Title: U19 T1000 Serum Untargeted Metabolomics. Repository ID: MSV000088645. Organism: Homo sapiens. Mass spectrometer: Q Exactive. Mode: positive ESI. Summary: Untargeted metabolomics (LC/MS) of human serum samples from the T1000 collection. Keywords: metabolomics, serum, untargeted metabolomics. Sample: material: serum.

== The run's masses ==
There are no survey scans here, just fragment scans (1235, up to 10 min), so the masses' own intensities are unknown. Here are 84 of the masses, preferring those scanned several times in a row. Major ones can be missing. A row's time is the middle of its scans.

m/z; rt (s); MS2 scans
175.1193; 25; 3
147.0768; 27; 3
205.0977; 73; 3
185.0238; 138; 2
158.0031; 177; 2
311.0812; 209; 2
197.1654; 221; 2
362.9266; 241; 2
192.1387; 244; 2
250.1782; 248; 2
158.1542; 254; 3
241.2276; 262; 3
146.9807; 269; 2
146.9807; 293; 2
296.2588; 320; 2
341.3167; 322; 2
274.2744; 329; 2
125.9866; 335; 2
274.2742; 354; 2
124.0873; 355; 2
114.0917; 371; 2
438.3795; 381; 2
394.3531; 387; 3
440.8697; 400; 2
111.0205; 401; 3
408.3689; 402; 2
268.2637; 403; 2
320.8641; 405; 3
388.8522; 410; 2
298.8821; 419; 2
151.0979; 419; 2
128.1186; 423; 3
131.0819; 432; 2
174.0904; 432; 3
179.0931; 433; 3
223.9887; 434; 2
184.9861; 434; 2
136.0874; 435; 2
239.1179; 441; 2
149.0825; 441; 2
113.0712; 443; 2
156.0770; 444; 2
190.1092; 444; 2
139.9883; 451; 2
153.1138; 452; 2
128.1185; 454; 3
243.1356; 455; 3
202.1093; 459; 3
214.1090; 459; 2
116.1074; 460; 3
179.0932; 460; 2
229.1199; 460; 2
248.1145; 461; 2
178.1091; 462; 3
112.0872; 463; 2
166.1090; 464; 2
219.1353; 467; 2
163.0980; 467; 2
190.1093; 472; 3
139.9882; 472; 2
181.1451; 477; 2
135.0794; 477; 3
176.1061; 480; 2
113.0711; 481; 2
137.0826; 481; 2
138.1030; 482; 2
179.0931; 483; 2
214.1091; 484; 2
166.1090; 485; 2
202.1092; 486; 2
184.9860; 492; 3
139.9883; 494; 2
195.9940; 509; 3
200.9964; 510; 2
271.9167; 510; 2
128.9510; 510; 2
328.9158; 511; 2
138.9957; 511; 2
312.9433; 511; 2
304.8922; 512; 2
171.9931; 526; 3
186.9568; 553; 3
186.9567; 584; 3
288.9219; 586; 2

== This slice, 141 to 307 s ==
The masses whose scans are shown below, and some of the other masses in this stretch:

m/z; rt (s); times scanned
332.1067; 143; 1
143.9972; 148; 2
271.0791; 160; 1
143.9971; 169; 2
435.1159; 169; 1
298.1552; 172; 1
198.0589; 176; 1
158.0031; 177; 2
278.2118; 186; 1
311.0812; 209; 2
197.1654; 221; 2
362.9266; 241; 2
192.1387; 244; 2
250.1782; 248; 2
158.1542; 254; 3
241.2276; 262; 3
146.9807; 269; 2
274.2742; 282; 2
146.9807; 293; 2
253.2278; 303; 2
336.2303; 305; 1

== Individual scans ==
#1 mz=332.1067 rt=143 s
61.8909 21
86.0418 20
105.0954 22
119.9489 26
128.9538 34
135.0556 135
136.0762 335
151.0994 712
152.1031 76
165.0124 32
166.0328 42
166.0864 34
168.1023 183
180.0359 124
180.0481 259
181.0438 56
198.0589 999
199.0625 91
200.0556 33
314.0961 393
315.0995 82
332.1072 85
[M+H]+ of C16H17N3O3S, probably COc1c(C)cnc(CS(=O)c2nc3ccc(O)cc3[nH]2)c1C. Likely class: Benzimidazoles.
Chance of each structure for C16H17N3O3S [M+H]+:
73% COc1c(C)cnc(CS(=O)c2nc3ccc(O)cc3[nH]2)c1C
3% COc1c(C)cnc(CS(=O)c2nc3c([nH]2)C=CCC3=O)c1C
24% not listed
Peak assignments:
135.0556 C7H7N2O+ (piece *c1nc2ccc(O)cc2[nH]1)
136.0762 C8H10NO+ (piece *c1ncc(C)c(OC)c1C)
151.0994 C9H13NO+•
166.0328 C8H8NOS+
168.1023 C9H14NO2+
180.0359 C8H8N2OS+•
180.0481 C9H10NOS+
181.0438 C8H9N2OS+
198.0589 C9H12NO2S+ (piece *S(=O)Cc1ncc(C)c(OC)c1C)
314.0961 C16H16N3O2S+ (loss of H2O)
332.1072 precursor

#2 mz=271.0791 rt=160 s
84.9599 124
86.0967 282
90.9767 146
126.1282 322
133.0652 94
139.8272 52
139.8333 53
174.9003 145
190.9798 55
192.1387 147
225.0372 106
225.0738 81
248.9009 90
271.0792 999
Mass differences fit CH2O2 to 225.0738, C2H6O to 225.0372.

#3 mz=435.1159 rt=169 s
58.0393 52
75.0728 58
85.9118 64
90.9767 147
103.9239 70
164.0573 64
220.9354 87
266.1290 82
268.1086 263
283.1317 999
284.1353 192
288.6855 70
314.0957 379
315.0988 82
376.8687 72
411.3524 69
Tentative formulas, best first: C19H23N4O4S2+ 0.34. Small ions: 164.0573 C6H6N5O+.

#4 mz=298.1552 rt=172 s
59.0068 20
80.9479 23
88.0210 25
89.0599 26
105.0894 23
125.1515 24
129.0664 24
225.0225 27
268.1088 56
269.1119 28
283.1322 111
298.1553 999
C17H20N3O2+; most likely C17H19N3O2 as [M+H]+. No structure assigned.
Peak assignments:
129.0664 C5H9N2O2+
268.1088 C15H14N3O2+ (loss of C2H6)
283.1322 C16H17N3O2+•
298.1553 precursor

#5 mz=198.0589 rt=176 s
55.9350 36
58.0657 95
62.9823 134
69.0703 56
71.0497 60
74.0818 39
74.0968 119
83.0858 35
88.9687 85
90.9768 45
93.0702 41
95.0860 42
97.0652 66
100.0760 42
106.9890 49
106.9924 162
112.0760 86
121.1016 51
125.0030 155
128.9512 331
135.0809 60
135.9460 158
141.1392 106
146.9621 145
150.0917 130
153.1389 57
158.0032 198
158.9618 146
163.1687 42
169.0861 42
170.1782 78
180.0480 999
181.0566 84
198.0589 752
Best ion formula, uncertain: C9H12NO2S+. The call may need more than this one scan.

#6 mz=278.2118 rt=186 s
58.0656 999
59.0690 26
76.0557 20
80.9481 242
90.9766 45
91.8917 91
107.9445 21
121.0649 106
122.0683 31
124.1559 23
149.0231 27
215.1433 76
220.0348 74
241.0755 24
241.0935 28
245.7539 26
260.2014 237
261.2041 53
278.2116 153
Best ion formula, uncertain: C17H28NO2+. Another ion of the same compound would help confirm this.
Peak assignments:
58.0656 C3H8N+
121.0649 C8H9O+
215.1433 C15H19O+
260.2014 C17H26NO+ (loss of H2O)
278.2116 precursor

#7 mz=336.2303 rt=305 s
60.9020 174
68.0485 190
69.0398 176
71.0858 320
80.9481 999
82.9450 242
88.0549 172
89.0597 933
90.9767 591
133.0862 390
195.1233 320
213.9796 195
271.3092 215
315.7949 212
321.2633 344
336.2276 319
Small ions: 133.0862 C6H13O3+, 89.0597 C4H9O2+, 71.0858 C5H11+.

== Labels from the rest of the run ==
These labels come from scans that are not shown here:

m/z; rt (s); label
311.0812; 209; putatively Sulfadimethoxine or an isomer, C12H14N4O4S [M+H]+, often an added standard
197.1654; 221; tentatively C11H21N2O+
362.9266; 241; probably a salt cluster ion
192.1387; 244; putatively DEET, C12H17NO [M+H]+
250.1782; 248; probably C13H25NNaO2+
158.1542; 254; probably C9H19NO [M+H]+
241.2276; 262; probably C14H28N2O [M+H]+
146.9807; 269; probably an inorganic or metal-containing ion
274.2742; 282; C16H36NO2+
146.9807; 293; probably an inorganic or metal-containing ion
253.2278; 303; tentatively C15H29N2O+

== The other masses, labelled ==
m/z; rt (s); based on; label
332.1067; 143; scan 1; likely COc1c(C)cnc(CS(=O)c2nc3ccc(O)cc3[nH]2)c1C, C16H17N3O3S [M+H]+
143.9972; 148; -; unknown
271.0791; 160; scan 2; unknown
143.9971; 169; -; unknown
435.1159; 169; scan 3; unknown
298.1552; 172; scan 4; probably C17H19N3O2 [M+H]+
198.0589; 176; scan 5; tentatively C9H12NO2S+
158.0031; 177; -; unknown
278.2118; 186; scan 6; tentatively C17H28NO2+
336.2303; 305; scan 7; unknown